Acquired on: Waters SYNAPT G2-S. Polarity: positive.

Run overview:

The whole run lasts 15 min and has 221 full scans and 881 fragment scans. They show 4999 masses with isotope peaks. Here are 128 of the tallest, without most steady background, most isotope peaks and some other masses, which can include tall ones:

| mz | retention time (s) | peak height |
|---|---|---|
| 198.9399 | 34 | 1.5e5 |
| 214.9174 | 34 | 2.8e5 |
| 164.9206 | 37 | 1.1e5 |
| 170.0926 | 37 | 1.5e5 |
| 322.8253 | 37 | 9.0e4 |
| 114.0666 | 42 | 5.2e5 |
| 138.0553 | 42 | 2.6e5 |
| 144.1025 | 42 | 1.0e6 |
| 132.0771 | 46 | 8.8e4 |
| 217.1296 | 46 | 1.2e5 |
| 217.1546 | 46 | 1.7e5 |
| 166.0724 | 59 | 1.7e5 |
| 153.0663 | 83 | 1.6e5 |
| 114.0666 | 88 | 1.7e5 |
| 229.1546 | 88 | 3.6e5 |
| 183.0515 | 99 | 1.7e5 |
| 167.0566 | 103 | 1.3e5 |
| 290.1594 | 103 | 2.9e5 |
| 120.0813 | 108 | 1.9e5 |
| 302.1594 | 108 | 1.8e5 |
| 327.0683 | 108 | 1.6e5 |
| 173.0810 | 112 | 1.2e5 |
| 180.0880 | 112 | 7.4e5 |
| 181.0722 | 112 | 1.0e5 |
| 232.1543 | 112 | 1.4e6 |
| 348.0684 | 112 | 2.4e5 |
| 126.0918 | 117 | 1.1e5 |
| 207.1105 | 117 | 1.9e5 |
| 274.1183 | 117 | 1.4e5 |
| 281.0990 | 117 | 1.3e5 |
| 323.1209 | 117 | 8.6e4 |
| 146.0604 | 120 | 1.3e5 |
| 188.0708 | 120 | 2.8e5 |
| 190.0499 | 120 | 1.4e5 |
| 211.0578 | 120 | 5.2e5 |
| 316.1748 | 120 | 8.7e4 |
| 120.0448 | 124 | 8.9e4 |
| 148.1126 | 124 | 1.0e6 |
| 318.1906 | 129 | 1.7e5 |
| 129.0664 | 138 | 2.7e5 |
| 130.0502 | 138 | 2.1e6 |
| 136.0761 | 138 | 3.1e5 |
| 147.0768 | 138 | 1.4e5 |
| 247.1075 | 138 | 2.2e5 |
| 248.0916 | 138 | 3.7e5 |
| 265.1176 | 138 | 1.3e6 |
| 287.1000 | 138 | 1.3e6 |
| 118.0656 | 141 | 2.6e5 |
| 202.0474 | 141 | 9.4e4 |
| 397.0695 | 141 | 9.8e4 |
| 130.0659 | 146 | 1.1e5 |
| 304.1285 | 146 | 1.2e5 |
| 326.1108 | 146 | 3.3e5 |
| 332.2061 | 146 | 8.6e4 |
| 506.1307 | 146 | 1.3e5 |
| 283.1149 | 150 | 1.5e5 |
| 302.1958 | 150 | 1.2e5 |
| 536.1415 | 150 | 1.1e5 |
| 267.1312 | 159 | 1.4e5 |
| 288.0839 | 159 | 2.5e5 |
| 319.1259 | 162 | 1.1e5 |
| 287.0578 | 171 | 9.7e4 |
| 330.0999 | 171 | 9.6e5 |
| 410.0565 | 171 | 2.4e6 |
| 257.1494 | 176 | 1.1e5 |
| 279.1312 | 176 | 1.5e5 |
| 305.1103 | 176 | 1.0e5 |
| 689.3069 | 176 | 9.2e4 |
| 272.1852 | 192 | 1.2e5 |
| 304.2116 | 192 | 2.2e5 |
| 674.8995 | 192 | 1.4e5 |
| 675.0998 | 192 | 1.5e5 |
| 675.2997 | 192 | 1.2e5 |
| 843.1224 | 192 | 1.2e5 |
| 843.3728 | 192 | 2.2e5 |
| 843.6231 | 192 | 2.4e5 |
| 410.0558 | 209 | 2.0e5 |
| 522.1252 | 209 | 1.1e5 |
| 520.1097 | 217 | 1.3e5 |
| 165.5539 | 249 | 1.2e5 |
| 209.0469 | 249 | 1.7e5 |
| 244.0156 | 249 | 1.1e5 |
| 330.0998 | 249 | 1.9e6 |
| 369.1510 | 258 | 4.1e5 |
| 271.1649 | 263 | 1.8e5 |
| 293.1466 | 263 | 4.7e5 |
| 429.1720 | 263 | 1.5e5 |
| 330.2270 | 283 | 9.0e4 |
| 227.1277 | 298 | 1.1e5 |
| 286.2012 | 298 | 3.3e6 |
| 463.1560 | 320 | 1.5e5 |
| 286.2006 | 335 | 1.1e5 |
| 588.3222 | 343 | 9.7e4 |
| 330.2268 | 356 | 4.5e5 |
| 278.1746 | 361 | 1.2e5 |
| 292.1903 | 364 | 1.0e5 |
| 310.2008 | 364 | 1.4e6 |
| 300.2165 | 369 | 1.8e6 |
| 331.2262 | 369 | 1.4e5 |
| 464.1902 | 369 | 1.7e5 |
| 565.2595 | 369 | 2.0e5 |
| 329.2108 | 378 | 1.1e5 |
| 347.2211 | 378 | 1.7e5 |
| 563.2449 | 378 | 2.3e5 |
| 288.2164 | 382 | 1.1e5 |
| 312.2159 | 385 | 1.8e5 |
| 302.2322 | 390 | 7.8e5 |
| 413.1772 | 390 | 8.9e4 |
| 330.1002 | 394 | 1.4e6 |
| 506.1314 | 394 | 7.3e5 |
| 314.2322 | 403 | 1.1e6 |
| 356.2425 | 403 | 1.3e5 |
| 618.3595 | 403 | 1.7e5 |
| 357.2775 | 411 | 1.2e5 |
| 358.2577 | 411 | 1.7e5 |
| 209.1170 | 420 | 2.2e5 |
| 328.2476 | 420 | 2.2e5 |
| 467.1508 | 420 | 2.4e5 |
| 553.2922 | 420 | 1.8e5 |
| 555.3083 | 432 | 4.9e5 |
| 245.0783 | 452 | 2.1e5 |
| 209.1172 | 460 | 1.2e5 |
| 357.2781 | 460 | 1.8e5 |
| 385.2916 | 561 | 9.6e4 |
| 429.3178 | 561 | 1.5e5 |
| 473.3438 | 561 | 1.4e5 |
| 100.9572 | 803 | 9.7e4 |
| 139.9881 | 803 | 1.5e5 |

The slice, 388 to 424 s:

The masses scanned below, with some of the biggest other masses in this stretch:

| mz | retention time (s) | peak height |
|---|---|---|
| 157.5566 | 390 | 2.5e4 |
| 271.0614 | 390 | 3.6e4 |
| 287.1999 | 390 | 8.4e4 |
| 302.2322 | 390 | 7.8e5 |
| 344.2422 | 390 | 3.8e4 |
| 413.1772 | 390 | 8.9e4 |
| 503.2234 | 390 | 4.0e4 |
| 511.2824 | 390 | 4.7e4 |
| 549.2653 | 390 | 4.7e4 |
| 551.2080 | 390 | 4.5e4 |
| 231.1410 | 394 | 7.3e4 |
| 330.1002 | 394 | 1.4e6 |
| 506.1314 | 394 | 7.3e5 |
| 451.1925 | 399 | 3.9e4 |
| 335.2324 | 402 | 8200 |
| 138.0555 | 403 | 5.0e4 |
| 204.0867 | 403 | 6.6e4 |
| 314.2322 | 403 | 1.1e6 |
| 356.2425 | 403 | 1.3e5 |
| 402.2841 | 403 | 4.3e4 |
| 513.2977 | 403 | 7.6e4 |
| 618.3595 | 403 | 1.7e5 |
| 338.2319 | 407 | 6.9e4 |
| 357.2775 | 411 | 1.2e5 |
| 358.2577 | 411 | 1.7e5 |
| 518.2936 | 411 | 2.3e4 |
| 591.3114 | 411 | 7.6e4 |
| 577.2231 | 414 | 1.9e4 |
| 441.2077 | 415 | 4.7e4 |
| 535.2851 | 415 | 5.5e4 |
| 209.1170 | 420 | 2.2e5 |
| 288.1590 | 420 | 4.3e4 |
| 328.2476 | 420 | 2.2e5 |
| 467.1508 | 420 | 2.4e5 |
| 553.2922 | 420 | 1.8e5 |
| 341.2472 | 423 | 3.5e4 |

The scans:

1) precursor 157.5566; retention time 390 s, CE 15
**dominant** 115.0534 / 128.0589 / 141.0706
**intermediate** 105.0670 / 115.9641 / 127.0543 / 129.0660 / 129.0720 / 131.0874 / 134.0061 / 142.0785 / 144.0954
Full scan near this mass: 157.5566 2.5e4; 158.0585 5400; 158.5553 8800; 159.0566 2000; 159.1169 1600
Unknown.

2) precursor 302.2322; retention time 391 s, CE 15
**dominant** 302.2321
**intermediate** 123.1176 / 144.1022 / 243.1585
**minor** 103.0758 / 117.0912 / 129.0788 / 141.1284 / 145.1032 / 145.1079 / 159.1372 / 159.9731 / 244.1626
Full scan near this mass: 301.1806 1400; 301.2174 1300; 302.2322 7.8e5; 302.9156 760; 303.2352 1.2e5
Likely the lipid CAR 9:0 (C16H31NO4, [M+H]+). Estimated probability 0.80.
Peak formulas, by exact mass: m/z 103.0758 C5H11O2+ | m/z 117.0912 C6H13O2+ | m/z 123.1176 C9H15+ | m/z 141.1284 C9H17O+ | m/z 144.1022 C7H14NO2+ | m/z 159.1372 C9H19O2+ | m/z 243.1585 C13H23O4+ (loss of C3H9N) | m/z 302.2321 precursor

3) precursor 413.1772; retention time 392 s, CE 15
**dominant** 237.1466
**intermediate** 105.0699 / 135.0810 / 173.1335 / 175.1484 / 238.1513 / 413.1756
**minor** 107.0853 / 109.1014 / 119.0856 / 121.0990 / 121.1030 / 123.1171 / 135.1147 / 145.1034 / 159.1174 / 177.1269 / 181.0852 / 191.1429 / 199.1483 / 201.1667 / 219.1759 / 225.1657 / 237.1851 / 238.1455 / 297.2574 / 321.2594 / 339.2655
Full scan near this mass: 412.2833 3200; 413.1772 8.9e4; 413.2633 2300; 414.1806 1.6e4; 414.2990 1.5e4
Precursor loses C6H8O6 to 237.1466. By mass alone: 173.1335 C13H17+, 119.0856 C9H11+, 105.0699 C8H9+.

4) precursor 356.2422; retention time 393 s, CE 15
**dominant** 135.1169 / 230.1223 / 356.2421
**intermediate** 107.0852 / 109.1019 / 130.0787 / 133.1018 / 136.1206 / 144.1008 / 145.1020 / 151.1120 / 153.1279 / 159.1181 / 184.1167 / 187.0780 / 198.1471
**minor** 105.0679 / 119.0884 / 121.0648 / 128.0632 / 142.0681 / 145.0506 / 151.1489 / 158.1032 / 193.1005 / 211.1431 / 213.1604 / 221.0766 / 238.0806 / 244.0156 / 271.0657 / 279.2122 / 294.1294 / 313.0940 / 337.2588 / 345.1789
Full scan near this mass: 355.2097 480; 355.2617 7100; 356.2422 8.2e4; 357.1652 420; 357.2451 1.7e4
Best ion formula, uncertain: C19H34NO5+. A better scan would help confirm this. Estimated probability 0.80.
Peak formulas, by exact mass: m/z 107.0852 C8H11+ | m/z 109.1019 C8H13+ | m/z 121.0648 C8H9O+ | m/z 133.1018 C10H13+ | m/z 135.1169 C10H15+ | m/z 144.1008 C7H14NO2+ | m/z 145.0506 C6H9O4+ | m/z 145.1020 C11H13+ | m/z 151.1120 C10H15O+ | m/z 151.1489 C11H19+ | m/z 153.1279 C10H17O+ | m/z 159.1181 C12H15+ | m/z 193.1005 C15H13+ | m/z 356.2421 precursor

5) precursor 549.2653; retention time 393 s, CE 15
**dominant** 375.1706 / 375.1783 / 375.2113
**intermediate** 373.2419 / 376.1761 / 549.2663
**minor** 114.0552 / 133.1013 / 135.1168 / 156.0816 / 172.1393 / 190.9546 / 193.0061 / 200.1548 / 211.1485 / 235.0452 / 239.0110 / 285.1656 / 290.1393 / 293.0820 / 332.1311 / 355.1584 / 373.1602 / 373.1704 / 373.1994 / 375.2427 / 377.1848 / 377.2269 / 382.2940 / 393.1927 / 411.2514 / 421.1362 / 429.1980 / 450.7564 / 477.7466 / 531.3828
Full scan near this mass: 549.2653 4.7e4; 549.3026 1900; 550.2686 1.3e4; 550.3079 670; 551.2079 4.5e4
By mass alone: 135.1168 C10H15+, 133.1013 C10H13+, 114.0552 C5H8NO2+.

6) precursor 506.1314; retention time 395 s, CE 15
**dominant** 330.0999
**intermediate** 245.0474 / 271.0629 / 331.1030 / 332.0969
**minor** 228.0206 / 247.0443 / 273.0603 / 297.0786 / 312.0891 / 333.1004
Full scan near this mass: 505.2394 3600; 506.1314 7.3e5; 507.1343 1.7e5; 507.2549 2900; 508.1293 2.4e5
Precursor loses C6H8O6 to 330.0999. Formula candidates: C23H24NO12+, score 0.20.

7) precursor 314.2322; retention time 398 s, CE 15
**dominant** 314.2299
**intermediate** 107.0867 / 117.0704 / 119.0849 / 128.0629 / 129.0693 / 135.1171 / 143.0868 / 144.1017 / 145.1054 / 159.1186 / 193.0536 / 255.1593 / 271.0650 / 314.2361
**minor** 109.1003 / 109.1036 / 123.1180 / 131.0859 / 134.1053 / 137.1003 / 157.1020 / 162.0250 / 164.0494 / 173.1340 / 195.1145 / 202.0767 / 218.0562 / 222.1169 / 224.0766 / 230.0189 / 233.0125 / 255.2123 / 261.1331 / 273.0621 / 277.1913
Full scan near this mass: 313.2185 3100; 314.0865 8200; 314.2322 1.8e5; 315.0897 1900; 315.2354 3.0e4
Composition C17H32NO4+; not identified further. Estimated probability 0.95. Likely class: Fatty Acyls. A better scan would help confirm this.
Peak formulas, by exact mass: m/z 107.0867 C8H11+ | m/z 109.1003 C8H13+ | m/z 117.0704 C9H9+ | m/z 119.0849 C9H11+ | m/z 123.1180 C9H15+ | m/z 129.0693 C10H9+ | m/z 131.0859 C10H11+ | m/z 135.1171 C10H15+ | m/z 143.0868 C11H11+ | m/z 144.1017 C7H14NO2+ | m/z 157.1020 C12H13+ | m/z 255.1593 C14H23O4+ (loss of C3H9N) | m/z 314.2299 precursor | m/z 314.2361 precursor

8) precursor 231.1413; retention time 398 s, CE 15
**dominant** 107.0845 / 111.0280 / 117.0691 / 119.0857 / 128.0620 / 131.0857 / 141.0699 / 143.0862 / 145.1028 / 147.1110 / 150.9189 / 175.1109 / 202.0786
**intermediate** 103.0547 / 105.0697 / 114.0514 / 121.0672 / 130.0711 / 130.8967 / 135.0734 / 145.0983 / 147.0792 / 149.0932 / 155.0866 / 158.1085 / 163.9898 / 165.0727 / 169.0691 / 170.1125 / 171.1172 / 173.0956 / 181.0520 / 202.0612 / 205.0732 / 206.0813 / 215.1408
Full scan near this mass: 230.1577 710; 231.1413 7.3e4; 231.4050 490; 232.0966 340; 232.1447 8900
Not annotated.

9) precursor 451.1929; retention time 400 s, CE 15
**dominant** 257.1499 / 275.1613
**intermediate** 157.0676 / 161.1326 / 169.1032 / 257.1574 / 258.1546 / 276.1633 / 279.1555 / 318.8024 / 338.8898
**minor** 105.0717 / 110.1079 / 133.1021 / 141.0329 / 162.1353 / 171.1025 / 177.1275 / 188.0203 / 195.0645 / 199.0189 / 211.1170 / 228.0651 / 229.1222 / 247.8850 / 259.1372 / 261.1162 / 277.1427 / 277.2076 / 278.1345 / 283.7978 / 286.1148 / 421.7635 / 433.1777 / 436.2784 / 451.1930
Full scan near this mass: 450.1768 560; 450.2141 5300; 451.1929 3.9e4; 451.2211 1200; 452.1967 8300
Best ion formula, uncertain: C21H32NaO9+. Estimated probability 0.58.
Peak formulas, by exact mass: m/z 133.1021 C10H13+ | m/z 161.1326 C12H17+ | m/z 171.1025 C9H15O3+ | m/z 177.1275 C12H17O+ | m/z 211.1170 C8H19O6+ | m/z 229.1222 C15H17O2+ | m/z 257.1499 C15H22NaO2+ | m/z 275.1613 C15H24NaO3+ | m/z 279.1555 C14H24NaO4+ | m/z 451.1930 precursor

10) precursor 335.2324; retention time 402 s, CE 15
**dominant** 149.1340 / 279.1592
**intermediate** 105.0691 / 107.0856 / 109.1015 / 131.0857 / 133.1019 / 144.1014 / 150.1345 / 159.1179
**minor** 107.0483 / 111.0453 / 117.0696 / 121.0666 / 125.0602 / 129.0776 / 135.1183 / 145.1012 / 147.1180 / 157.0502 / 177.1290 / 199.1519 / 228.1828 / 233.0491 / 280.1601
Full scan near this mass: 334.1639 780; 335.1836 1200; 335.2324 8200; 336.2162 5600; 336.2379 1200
C19H31N2O3+; most likely C19H30N2O3 as [M+H]+. No structure assigned. A better scan would help confirm this. Estimated probability 0.92.
Structure candidates for C19H30N2O3 [M+H]+, most likely first: CC(C)Cc1ccc(C(C)C(=O)NC(CCCCN)C(=O)O)cc1: 19% | none of these: 81%
Peak formulas, by exact mass: m/z 105.0691 C8H9+ | m/z 107.0483 C7H7O+ | m/z 107.0856 C8H11+ | m/z 109.1015 C8H13+ | m/z 111.0453 C6H7O2+ | m/z 117.0696 C9H9+ | m/z 125.0602 C7H9O2+ | m/z 131.0857 C10H11+ | m/z 133.1019 C10H13+ | m/z 135.1183 C10H15+ | m/z 144.1014 C7H14NO2+ | m/z 145.1012 C11H13+ | m/z 147.1180 C11H15+ | m/z 149.1340 C11H17+ | m/z 159.1179 C12H15+ | m/z 177.1290 C12H17O+

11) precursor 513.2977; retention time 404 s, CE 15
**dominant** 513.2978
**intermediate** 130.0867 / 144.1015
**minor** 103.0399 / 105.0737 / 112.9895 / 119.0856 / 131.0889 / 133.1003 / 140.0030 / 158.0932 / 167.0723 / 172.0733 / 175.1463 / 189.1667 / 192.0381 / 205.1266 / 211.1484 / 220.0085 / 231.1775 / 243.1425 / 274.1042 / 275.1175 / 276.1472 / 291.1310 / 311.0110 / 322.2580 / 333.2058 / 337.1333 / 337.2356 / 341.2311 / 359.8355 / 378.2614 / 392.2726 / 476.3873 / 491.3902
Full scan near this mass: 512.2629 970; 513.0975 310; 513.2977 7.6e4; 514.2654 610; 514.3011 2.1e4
By mass alone: 119.0856 C9H11+. Formula candidates: C26H45N2O6S+, score 0.14.

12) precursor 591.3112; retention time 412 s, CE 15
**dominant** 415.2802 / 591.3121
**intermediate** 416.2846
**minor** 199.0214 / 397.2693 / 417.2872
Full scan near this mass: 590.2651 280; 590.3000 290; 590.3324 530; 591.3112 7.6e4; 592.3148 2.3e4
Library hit: CC(CCC(=O)O)C1CCC2C3CCC4CC(OC5OC(C(=O)O)C(O)C(O)C5O)CCC4(C)C3CC(O)C12C; C30H48O10; [M+Na]+. A positional isomer or stereoisomer could give the same spectrum.
Peak formulas, by exact mass: m/z 199.0214 C6H8NaO6+ | m/z 397.2693 C24H38NaO3+ | m/z 415.2802 C24H40NaO4+ | m/z 591.3121 precursor

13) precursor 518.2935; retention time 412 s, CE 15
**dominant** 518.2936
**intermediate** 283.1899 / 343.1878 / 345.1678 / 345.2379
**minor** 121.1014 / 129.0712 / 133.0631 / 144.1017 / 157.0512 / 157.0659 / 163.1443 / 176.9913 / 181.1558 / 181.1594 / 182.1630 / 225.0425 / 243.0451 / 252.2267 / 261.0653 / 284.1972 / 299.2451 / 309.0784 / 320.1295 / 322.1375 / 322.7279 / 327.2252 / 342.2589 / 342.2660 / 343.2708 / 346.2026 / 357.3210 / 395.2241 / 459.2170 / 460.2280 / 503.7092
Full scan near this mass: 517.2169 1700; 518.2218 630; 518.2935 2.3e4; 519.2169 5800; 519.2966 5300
By mass alone: 129.0712 C10H9+, 121.1014 C9H13+.

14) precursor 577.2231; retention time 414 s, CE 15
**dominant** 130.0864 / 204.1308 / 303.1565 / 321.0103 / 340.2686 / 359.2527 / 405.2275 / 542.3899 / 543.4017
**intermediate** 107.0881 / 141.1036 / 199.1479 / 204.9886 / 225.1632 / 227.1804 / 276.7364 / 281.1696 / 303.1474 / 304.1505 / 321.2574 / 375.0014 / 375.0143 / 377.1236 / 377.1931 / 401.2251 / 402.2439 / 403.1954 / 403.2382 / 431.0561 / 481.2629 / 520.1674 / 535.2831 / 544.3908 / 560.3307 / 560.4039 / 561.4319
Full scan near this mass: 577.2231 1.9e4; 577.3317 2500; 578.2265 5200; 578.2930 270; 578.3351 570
Best ion formula, uncertain: C27H38NaO12+. A better scan would help confirm this.

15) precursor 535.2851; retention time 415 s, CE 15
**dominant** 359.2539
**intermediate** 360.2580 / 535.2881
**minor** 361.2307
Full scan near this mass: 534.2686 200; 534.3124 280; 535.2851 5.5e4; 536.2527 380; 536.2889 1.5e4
C27H44NaO9+; most likely C27H44O9 as [M+Na]+. No structure assigned. Estimated probability 0.95. Likely class: Steroids and steroid derivatives.
Structure candidates for C27H44O9 [M+Na]+, most likely first: Pregnanetriol 3a-O-b-glucuronide, CC(O)C1(O)CCC2C3CCC4CC(OC5OC(C(=O)O)C(O)C(O)C5O)CCC4(C)C3CCC21C: 9% | CC(O)C1CCC2C3CC(O)C4CC(OC5OC(C(=O)O)C(O)C(O)C5O)CCC4(C)C3CCC12C: 4% | none of these: 87%
Peak formulas, by exact mass: m/z 359.2539 C21H36NaO3+ | m/z 535.2881 precursor

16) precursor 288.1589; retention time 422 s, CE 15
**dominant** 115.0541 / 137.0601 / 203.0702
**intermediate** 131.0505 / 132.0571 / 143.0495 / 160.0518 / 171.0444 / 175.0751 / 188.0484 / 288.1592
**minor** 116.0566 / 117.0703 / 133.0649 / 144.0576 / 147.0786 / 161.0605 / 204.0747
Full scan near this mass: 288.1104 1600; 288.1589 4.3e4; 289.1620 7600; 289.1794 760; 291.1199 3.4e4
Composition C17H22NO3+; not identified further. Estimated probability 1.00. Likely class: Phenols.
Peak formulas, by exact mass: m/z 115.0541 C9H7+ | m/z 117.0703 C9H9+ | m/z 131.0505 C9H7O+ | m/z 133.0649 C9H9O+ | m/z 137.0601 C8H9O2+ | m/z 143.0495 C10H7O+ | m/z 161.0605 C10H9O2+ | m/z 171.0444 C11H7O2+ | m/z 175.0751 C11H11O2+ | m/z 203.0702 C12H11O3+ (loss of C5H11N) | m/z 288.1592 precursor

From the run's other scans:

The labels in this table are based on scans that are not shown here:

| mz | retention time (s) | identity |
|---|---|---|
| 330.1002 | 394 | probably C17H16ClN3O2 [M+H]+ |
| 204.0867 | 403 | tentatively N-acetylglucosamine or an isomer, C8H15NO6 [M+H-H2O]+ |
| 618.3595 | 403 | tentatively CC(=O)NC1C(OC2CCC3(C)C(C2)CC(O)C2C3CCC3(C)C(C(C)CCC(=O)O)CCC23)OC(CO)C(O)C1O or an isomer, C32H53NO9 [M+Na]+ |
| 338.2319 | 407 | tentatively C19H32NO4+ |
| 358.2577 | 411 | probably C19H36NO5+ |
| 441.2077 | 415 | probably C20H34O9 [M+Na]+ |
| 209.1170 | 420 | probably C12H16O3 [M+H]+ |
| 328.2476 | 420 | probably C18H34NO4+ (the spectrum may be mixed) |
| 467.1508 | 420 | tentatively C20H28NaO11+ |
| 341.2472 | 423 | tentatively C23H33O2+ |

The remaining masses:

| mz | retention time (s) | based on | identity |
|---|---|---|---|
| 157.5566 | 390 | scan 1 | unlabelled |
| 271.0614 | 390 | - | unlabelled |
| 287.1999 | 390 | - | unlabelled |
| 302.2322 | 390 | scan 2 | likely CAR 9:0, C16H31NO4 [M+H]+ |
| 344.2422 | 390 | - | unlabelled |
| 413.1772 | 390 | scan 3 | unlabelled |
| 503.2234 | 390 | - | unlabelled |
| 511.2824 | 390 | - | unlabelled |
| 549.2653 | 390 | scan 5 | unlabelled |
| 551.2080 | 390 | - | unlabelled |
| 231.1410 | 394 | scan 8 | unlabelled |
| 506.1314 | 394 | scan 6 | unlabelled |
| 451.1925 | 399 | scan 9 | tentatively C21H32NaO9+ |
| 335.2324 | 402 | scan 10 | probably C19H30N2O3 [M+H]+ |
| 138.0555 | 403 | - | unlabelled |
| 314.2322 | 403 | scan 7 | probably C17H32NO4+ |
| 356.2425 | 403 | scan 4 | tentatively C19H34NO5+ |
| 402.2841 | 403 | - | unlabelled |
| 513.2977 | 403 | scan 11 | unlabelled |
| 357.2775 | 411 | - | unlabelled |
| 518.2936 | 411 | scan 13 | unlabelled |
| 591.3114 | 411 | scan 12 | putatively CC(CCC(=O)O)C1CCC2C3CCC4CC(OC5OC(C(=O)O)C(O)C(O)C5O)CCC4(C)C3CC(O)C12C or an isomer, C30H48O10 [M+Na]+ |
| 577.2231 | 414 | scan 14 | tentatively C27H38NaO12+ |
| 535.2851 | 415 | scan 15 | probably C27H44O9 [M+Na]+ |
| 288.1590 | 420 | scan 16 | C17H22NO3+ |
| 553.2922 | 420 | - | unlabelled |